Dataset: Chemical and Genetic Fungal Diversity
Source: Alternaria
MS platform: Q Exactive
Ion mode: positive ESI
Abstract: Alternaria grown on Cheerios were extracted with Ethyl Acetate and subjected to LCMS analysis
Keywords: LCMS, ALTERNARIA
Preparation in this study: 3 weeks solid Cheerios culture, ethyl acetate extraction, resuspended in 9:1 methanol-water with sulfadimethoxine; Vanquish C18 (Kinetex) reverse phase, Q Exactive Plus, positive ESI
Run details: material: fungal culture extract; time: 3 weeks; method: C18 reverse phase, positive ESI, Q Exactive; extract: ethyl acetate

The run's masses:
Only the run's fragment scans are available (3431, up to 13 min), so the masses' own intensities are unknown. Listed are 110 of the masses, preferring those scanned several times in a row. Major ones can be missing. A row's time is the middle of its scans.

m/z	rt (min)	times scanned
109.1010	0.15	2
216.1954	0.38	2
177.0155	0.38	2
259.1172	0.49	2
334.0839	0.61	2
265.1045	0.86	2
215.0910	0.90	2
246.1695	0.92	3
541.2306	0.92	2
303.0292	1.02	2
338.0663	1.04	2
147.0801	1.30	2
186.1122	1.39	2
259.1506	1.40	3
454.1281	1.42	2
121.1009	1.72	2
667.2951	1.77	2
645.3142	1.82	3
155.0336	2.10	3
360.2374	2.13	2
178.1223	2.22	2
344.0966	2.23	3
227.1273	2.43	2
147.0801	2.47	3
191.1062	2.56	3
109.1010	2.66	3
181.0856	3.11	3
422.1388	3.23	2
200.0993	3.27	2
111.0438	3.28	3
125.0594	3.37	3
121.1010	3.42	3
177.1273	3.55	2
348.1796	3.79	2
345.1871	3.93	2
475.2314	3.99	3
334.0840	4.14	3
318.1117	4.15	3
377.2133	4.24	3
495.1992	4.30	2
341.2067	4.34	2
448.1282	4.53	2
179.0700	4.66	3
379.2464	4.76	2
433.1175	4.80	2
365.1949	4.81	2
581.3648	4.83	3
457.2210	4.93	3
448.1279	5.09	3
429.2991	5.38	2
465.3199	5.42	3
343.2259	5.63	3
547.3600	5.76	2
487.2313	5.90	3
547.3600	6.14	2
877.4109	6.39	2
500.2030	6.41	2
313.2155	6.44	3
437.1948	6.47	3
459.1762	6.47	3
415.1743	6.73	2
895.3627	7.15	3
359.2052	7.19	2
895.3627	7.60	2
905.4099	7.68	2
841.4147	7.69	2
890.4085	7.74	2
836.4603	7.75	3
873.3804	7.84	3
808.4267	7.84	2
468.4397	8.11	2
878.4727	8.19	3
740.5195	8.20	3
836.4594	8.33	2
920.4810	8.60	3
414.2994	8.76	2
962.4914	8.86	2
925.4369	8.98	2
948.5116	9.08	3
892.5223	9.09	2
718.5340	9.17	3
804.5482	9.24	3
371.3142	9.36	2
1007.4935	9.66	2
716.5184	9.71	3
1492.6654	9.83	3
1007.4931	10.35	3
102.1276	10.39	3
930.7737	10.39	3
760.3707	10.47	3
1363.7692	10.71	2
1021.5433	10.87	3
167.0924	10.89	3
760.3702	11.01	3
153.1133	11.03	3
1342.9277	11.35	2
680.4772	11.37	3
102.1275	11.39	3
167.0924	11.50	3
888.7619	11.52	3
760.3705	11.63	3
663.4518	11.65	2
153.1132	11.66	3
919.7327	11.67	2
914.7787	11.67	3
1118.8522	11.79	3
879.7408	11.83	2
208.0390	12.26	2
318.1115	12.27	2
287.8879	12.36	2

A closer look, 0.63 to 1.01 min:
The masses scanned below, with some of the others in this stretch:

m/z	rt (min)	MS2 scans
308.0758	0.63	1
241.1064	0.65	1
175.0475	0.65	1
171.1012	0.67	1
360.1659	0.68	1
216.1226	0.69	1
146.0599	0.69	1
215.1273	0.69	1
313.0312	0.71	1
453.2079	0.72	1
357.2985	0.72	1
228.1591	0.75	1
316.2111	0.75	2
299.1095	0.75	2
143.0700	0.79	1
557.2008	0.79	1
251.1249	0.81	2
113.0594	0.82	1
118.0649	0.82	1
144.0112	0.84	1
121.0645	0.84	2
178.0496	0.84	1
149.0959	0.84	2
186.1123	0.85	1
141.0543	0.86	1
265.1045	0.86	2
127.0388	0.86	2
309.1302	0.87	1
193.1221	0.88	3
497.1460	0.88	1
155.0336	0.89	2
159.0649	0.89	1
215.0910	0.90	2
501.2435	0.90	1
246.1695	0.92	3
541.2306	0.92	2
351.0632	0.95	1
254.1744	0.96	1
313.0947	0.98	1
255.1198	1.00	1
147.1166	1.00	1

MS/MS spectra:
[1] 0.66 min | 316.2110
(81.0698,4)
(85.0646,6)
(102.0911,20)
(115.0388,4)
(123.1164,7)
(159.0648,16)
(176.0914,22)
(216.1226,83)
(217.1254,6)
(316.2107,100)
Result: [M+H]+ of C16H29NO5; best candidate, uncertain: COC(=O)CCC(=O)OCCN1C(C)(C)CC(O)CC1(C)C. Confidence 0.64.
Possible structures for C16H29NO5 [M+H]+ (probability): COC(=O)CCC(=O)OCCN1C(C)(C)CC(O)CC1(C)C: 0.64; C=C(CC(=O)OC)OOCCN1C(C)(C)CC(O)CC1(C)C: 0.06; COC(=O)CCC(=O)OCCN1C(C)(C)CCC(O)C1(C)C: 0.03; none of these: 0.27
Peaks: 316.2107 C16H30NO5+ (precursor); 216.1226 C10H18NO4+; 176.0914 C7H14NO4+; 159.0648 C7H11O4+; 123.1164 C9H15+; 115.0388 C5H7O3+; 102.0911 C5H12NO+; 85.0646 C5H9O+; 81.0698 C6H9+

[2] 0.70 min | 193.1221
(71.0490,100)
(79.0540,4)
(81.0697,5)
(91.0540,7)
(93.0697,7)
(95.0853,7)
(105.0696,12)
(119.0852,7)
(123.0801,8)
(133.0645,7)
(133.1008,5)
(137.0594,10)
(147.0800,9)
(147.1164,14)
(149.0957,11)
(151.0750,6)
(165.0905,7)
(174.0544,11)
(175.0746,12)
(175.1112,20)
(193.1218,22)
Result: Composition C12H17O2+; not identified further. Confidence 1.00.
Peaks: 193.1218 C12H17O2+ (precursor); 175.1112 C12H15O+ loss of H2O; 165.0905 C10H13O2+ loss of C2H4; 151.0750 C9H11O2+ loss of C3H6; 149.0957 C10H13O+ loss of C2H4O; 147.1164 C11H15+ loss of CH2O2; 147.0800 C10H11O+ loss of C2H6O; 137.0594 C8H9O2+ loss of C4H8; 133.1008 C10H13+ loss of C2H4O2; 133.0645 C9H9O+ loss of C3H8O; 123.0801 C8H11O+ loss of C4H6O; 119.0852 C9H11+ loss of C3H6O2; 105.0696 C8H9+ loss of C4H8O2; 95.0853 C7H11+ loss of C5H6O2; 93.0697 C7H9+; 91.0540 C7H7+; 81.0697 C6H9+; 79.0540 C6H7+; 71.0490 C4H7O+

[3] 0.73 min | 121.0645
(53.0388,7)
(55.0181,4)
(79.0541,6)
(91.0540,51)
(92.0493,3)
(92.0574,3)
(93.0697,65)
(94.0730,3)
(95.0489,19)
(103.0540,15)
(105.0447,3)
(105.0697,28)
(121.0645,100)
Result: Composition C8H9O+; not identified further. Confidence 1.00. Likely class: Benzene and substituted derivatives.
Peaks: 121.0645 C8H9O+ (precursor); 103.0540 C8H7+ loss of H2O; 95.0489 C6H7O+ loss of C2H2; 93.0697 C7H9+ loss of CO; 91.0540 C7H7+ loss of CH2O; 79.0541 C6H7+ loss of C2H2O; 55.0181 C3H3O+ loss of C5H6; 53.0388 C4H5+ loss of C4H4O

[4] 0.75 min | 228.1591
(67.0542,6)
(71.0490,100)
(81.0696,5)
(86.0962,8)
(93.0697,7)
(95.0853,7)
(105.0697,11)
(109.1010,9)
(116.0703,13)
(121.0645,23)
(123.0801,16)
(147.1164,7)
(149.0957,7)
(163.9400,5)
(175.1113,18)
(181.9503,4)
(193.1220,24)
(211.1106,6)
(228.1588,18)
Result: Ion C12H22NO3+, likely [M+NH4]+ of C12H18O3; structure open. Confidence 0.92.
Peaks: 228.1588 C12H22NO3+ (precursor); 193.1220 C12H17O2+ loss of H2O + NH3; 175.1113 C12H15O+ loss of 2 H2O + NH3; 149.0957 C10H13O+; 147.1164 C11H15+; 123.0801 C8H11O+; 121.0645 C8H9O+; 109.1010 C8H13+; 105.0697 C8H9+; 95.0853 C7H11+; 93.0697 C7H9+; 81.0696 C6H9+; 71.0490 C4H7O+; 67.0542 C5H7+

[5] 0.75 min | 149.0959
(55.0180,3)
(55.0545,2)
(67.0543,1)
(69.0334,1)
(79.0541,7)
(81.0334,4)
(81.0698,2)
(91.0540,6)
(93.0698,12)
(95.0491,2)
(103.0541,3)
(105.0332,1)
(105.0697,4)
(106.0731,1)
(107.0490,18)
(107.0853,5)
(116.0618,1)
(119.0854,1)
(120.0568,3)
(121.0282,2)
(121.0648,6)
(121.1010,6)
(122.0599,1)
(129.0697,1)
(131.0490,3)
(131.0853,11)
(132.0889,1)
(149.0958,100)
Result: Composition C10H13O+; not identified further. Confidence 1.00.
Peaks: 149.0958 C10H13O+ (precursor); 131.0853 C10H11+ loss of H2O; 121.0648 C8H9O+ loss of C2H4; 120.0568 C8H8O+•; 119.0854 C9H11+ loss of CH2O; 107.0853 C8H11+ loss of C2H2O; 107.0490 C7H7O+ loss of C3H6; 105.0697 C8H9+ loss of C2H4O; 105.0332 C7H5O+ loss of C3H8; 103.0541 C8H7+ loss of C2H6O; 95.0491 C6H7O+ loss of C4H6; 93.0698 C7H9+ loss of C3H4O; 91.0540 C7H7+ loss of C3H6O; 81.0698 C6H9+ loss of C4H4O; 81.0334 C5H5O+ loss of C5H8; 79.0541 C6H7+ loss of C4H6O; 69.0334 C4H5O+ loss of C6H8; 67.0543 C5H7+ loss of C5H6O; 55.0545 C4H7+ loss of C6H6O; 55.0180 C3H3O+ loss of C7H10

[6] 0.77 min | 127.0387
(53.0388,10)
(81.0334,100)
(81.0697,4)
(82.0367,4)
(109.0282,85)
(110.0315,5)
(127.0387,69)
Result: Composition C6H7O3+; not identified further. Confidence 1.00.
Peaks: 127.0387 C6H7O3+ (precursor); 109.0282 C6H5O2+ loss of H2O; 81.0334 C5H5O+ loss of CH2O2; 53.0388 C4H5+ loss of C2H2O3

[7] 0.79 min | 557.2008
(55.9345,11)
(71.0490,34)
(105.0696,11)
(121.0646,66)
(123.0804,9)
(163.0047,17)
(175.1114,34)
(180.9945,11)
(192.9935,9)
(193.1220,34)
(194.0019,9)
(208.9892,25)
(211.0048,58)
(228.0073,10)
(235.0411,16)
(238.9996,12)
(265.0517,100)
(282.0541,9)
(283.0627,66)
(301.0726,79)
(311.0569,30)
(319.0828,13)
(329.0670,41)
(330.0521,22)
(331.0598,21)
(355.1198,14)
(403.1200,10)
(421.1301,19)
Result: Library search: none. No confident formula. Low-mass fragments fit 123.0804 C8H11O+, 121.0646 C8H9O+, 105.0696 C8H9+, 71.0490 C4H7O+.

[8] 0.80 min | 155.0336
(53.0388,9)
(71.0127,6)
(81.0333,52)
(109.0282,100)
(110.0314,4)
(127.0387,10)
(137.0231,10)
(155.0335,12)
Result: Composition C7H7O4+; not identified further. Confidence 1.00.
Peaks: 155.0335 C7H7O4+ (precursor); 137.0231 C7H5O3+ loss of H2O; 127.0387 C6H7O3+ loss of CO; 109.0282 C6H5O2+ loss of CH2O2; 81.0333 C5H5O+ loss of C2H2O3; 71.0127 C3H3O2+ loss of C4H4O2; 53.0388 C4H5+

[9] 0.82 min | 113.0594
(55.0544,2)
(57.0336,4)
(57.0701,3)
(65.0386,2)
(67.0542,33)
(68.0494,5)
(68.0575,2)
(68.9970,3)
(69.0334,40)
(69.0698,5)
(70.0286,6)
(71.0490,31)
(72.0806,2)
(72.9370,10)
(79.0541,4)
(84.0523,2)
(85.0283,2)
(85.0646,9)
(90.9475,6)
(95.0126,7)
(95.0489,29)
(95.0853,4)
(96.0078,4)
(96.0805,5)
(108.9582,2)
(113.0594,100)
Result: Composition C6H9O2+; not identified further. Confidence 1.00.
Possible structures for C6H10O3 [M+H-H2O]+ (probability): (Hydroxyethyl)methacrylate, C=C(C)C(=O)OCCO: 0.14; none of these: 0.86
Peaks: 113.0594 C6H9O2+ (precursor); 95.0489 C6H7O+ loss of H2O; 85.0646 C5H9O+ loss of CO; 85.0283 C4H5O2+ loss of C2H4; 71.0490 C4H7O+ loss of C2H2O; 69.0698 C5H9+ loss of CO2; 69.0334 C4H5O+ loss of C2H4O; 68.9970 C3HO2+ loss of C3H8; 67.0542 C5H7+ loss of CH2O2; 65.0386 C5H5+ loss of CH4O2; 57.0701 C4H9+ loss of C2O2; 57.0336 C3H5O+ loss of C3H4O; 55.0544 C4H7+ loss of C2H2O2

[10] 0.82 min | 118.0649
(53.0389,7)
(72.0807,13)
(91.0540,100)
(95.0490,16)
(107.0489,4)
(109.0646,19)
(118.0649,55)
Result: Composition C8H8N+; not identified further. Confidence 1.00.
Peaks: 118.0649 C8H8N+ (precursor); 91.0540 C7H7+ loss of HCN; 53.0389 C4H5+ loss of C4H3N

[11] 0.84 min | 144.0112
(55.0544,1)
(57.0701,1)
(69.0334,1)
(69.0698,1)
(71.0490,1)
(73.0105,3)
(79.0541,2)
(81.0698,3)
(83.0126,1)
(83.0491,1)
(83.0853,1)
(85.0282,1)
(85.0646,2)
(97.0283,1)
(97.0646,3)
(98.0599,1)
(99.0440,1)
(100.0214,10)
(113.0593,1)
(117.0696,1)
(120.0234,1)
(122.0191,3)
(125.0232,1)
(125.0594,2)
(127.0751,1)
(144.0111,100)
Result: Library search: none. No confident formula. Losses from the precursor: CO2 to 100.0214. Low-mass fragments fit 97.0283 C5H5O2+, 85.0282 C4H5O2+, 83.0126 C4H3O2+, 69.0334 C4H5O+.

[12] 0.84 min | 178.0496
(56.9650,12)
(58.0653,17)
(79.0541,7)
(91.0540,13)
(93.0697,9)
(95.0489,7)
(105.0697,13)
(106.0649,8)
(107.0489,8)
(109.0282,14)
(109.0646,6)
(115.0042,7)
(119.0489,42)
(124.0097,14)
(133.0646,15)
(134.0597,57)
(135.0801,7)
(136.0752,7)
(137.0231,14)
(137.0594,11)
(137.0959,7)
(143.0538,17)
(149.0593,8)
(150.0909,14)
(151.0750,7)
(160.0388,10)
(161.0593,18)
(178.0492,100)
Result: Composition C9H8NO3+; not identified further. A better scan would help confirm this.

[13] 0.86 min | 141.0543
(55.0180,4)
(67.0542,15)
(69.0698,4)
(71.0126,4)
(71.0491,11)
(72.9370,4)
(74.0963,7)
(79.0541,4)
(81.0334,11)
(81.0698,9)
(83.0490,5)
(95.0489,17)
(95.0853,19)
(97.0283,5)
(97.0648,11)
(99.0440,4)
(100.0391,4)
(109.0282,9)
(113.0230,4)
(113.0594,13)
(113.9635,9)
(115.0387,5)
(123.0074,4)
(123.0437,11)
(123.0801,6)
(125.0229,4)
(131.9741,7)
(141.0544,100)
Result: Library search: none. No confident formula. Losses from the precursor: CO to 113.0594, CO2 to 97.0648, CH2O2 to 95.0489, C2H2O3 to 67.0542. Low-mass fragments fit 125.0229 C6H5O3+, 123.0437 C7H7O2+, 115.0387 C5H7O3+, 113.0594 C6H9O2+, 113.0230 C5H5O3+, 109.0282 C6H5O2+, 100.0391 C4H6NO2+, 99.0440 C5H7O2+, 97.0648 C6H9O+, 97.0283 C5H5O2+, 95.0489 C6H7O+, 83.0490 C5H7O+, 81.0698 C6H9+, 81.0334 C5H5O+, 79.0541 C6H7+, 74.0963 C4H12N+, 71.0491 C4H7O+, 71.0126 C3H3O2+, 69.0698 C5H9+, 67.0542 C5H7+, 55.0180 C3H3O+.

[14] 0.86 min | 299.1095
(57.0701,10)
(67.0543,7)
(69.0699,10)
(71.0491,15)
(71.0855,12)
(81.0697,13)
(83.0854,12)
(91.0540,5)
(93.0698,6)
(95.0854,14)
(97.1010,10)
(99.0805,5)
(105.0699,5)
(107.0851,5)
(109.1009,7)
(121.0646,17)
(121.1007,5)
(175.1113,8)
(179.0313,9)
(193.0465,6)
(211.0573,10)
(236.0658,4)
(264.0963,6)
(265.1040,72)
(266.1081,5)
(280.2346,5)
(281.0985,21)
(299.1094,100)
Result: Best ion formula, uncertain: C12H20NaO7+. Confidence 0.77.
Peaks: 299.1094 C12H20NaO7+ (precursor); 281.0985 C12H18NaO6+ loss of H2O; 211.0573 C8H12NaO5+ loss of C4H8O2; 193.0465 C8H10NaO4+; 179.0313 C7H8NaO4+; 121.0646 C8H9O+; 109.1009 C8H13+; 107.0851 C8H11+; 105.0699 C8H9+; 99.0805 C6H11O+; 97.1010 C7H13+; 95.0854 C7H11+; 93.0698 C7H9+; 91.0540 C7H7+; 83.0854 C6H11+; 81.0697 C6H9+; 71.0855 C5H11+; 71.0491 C4H7O+; 69.0699 C5H9+; 67.0543 C5H7+; 57.0701 C4H9+

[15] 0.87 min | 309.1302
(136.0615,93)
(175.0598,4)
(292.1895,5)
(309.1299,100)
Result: Best ion formula, uncertain: C14H22NaO6+. This ion alone may not settle the call.

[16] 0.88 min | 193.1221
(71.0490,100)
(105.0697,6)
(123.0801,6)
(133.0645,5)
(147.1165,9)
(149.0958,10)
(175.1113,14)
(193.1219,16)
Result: Composition C12H17O2+; not identified further. May be an in-source fragment. Confidence 1.00.
Peaks: 193.1219 C12H17O2+ (precursor); 175.1113 C12H15O+ loss of H2O; 149.0958 C10H13O+ loss of C2H4O; 147.1165 C11H15+ loss of CH2O2; 133.0645 C9H9O+ loss of C3H8O; 123.0801 C8H11O+ loss of C4H6O; 105.0697 C8H9+ loss of C4H8O2; 71.0490 C4H7O+

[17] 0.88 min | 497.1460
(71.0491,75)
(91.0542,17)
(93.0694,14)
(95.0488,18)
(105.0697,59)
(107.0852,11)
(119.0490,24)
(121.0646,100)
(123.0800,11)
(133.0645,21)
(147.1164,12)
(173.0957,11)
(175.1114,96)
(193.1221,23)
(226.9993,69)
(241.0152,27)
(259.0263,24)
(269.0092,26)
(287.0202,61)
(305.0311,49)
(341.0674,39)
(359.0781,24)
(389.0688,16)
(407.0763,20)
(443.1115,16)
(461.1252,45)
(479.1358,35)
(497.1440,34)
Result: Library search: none. No confident formula. Losses from the precursor: H2O to 479.1358, 2 H2O to 461.1252. Low-mass fragments fit 147.1164 C11H15+, 123.0800 C8H11O+, 121.0646 C8H9O+, 107.0852 C8H11+, 105.0697 C8H9+, 95.0488 C6H7O+, 93.0694 C7H9+, 91.0542 C7H7+, 71.0491 C4H7O+.

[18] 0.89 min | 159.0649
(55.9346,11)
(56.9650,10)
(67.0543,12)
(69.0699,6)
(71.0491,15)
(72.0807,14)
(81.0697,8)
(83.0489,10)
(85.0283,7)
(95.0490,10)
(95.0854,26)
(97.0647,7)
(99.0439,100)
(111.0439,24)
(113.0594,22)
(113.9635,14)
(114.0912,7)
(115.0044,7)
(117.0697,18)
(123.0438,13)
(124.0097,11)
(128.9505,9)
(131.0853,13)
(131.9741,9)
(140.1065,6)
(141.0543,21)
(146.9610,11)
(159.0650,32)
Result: Ion C7H11O4+, likely [M+H]+ of C7H10O4; structure open. Confidence 0.92.
Peaks: 159.0650 C7H11O4+ (precursor); 141.0543 C7H9O3+ loss of H2O; 123.0438 C7H7O2+ loss of 2 H2O; 113.0594 C6H9O2+ loss of CH2O2; 111.0439 C6H7O2+ loss of CH4O2; 99.0439 C5H7O2+ loss of C2H4O2; 97.0647 C6H9O+ loss of CH2O3; 95.0490 C6H7O+ loss of CH2O2 + H2O; 85.0283 C4H5O2+ loss of C3H6O2; 83.0489 C5H7O+ loss of C2H4O3; 81.0697 C6H9+ loss of CH2O4; 71.0491 C4H7O+ loss of C3H4O3; 69.0699 C5H9+ loss of C2H2O4; 67.0543 C5H7+ loss of C2H4O4

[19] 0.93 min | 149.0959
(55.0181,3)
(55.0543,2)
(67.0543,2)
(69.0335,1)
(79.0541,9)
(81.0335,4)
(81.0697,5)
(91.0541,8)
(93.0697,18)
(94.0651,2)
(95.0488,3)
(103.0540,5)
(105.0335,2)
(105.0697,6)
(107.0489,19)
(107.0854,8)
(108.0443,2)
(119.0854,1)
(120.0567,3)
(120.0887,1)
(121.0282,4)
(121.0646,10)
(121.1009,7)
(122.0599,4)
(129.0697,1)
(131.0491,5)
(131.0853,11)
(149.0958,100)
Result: Composition C10H13O+; not identified further. Confidence 1.00.
Peaks: 149.0958 C10H13O+ (precursor); 131.0853 C10H11+ loss of H2O; 121.0646 C8H9O+ loss of C2H4; 120.0567 C8H8O+•; 119.0854 C9H11+ loss of CH2O; 107.0854 C8H11+ loss of C2H2O; 107.0489 C7H7O+ loss of C3H6; 105.0697 C8H9+ loss of C2H4O; 105.0335 C7H5O+ loss of C3H8; 103.0540 C8H7+ loss of C2H6O; 95.0488 C6H7O+ loss of C4H6; 93.0697 C7H9+ loss of C3H4O; 91.0541 C7H7+ loss of C3H6O; 81.0697 C6H9+ loss of C4H4O; 81.0335 C5H5O+ loss of C5H8; 79.0541 C6H7+ loss of C4H6O; 69.0335 C4H5O+ loss of C6H8; 67.0543 C5H7+ loss of C5H6O; 55.0543 C4H7+ loss of C6H6O; 55.0181 C3H3O+ loss of C7H10

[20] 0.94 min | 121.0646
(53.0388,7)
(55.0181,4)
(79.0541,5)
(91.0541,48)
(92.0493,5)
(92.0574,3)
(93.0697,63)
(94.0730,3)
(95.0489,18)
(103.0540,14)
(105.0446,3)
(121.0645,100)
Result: Composition C8H9O+; not identified further. Confidence 1.00. Likely class: Benzene and substituted derivatives.
Peaks: 121.0645 C8H9O+ (precursor); 103.0540 C8H7+ loss of H2O; 95.0489 C6H7O+ loss of C2H2; 93.0697 C7H9+ loss of CO; 91.0541 C7H7+ loss of CH2O; 79.0541 C6H7+ loss of C2H2O; 55.0181 C3H3O+ loss of C5H6; 53.0388 C4H5+ loss of C4H4O

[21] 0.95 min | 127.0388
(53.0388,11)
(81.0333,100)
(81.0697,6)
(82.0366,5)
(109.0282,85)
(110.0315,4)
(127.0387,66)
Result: Composition C6H7O3+; not identified further. Confidence 1.00.
Peaks: 127.0387 C6H7O3+ (precursor); 109.0282 C6H5O2+ loss of H2O; 81.0333 C5H5O+ loss of CH2O2; 53.0388 C4H5+ loss of C2H2O3

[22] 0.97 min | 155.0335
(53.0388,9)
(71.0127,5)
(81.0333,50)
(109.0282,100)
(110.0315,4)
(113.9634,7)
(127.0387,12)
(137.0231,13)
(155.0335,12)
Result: Composition C7H7O4+; not identified further. Confidence 1.00.
Peaks: 155.0335 C7H7O4+ (precursor); 137.0231 C7H5O3+ loss of H2O; 127.0387 C6H7O3+ loss of CO; 109.0282 C6H5O2+ loss of CH2O2; 81.0333 C5H5O+ loss of C2H2O3; 71.0127 C3H3O2+ loss of C4H4O2; 53.0388 C4H5+

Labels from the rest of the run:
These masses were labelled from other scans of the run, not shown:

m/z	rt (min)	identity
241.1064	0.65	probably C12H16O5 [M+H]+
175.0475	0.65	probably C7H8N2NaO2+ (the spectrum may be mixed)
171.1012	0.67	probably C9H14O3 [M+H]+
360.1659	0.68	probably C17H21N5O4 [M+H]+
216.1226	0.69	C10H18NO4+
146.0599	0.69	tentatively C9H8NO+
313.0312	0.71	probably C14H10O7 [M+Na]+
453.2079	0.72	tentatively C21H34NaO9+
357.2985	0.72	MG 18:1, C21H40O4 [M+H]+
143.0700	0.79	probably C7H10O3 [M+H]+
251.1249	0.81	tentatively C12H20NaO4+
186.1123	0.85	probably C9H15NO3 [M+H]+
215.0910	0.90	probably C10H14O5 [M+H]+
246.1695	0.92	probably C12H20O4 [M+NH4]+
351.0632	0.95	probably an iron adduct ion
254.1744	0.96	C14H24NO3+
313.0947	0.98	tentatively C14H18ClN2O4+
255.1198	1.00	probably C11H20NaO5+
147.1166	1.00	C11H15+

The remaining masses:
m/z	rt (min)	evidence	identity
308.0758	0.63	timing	probably [M+NH4]+ of the molecule that gives 313.0312 (C14H10O7)
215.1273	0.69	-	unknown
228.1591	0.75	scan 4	probably C12H18O3 [M+NH4]+
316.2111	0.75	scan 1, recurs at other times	tentatively COC(=O)CCC(=O)OCCN1C(C)(C)CC(O)CC1(C)C, C16H29NO5 [M+H]+, usually a lab contaminant (perhaps background, or a peak's tail)
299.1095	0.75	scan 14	tentatively C12H20NaO7+
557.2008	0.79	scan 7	unknown
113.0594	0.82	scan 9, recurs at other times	C6H9O2+ (perhaps background, or a peak's tail)
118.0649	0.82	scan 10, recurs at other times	C8H8N+ (perhaps background, or a peak's tail)
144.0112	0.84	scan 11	unknown
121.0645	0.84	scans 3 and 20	C8H9O+
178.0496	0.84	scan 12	probably C9H8NO3+
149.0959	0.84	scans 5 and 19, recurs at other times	C10H13O+ (perhaps background, or a peak's tail)
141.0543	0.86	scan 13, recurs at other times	unknown (perhaps background, or a peak's tail)
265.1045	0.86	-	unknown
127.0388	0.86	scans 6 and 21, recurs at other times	C6H7O3+ (perhaps background, or a peak's tail)
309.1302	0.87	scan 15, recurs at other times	tentatively C14H22NaO6+ (perhaps background, or a peak's tail)
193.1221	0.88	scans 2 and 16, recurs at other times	C12H17O2+ (perhaps background, or a peak's tail)
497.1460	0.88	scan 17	unknown
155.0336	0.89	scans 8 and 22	C7H7O4+
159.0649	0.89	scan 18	probably C7H10O4 [M+H]+
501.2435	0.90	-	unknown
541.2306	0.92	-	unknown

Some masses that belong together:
- At 0.71 min, 2 masses probably come from one molecule, C14H10O7: 313.0312 [M+Na]+ and 308.0758 [M+NH4]+.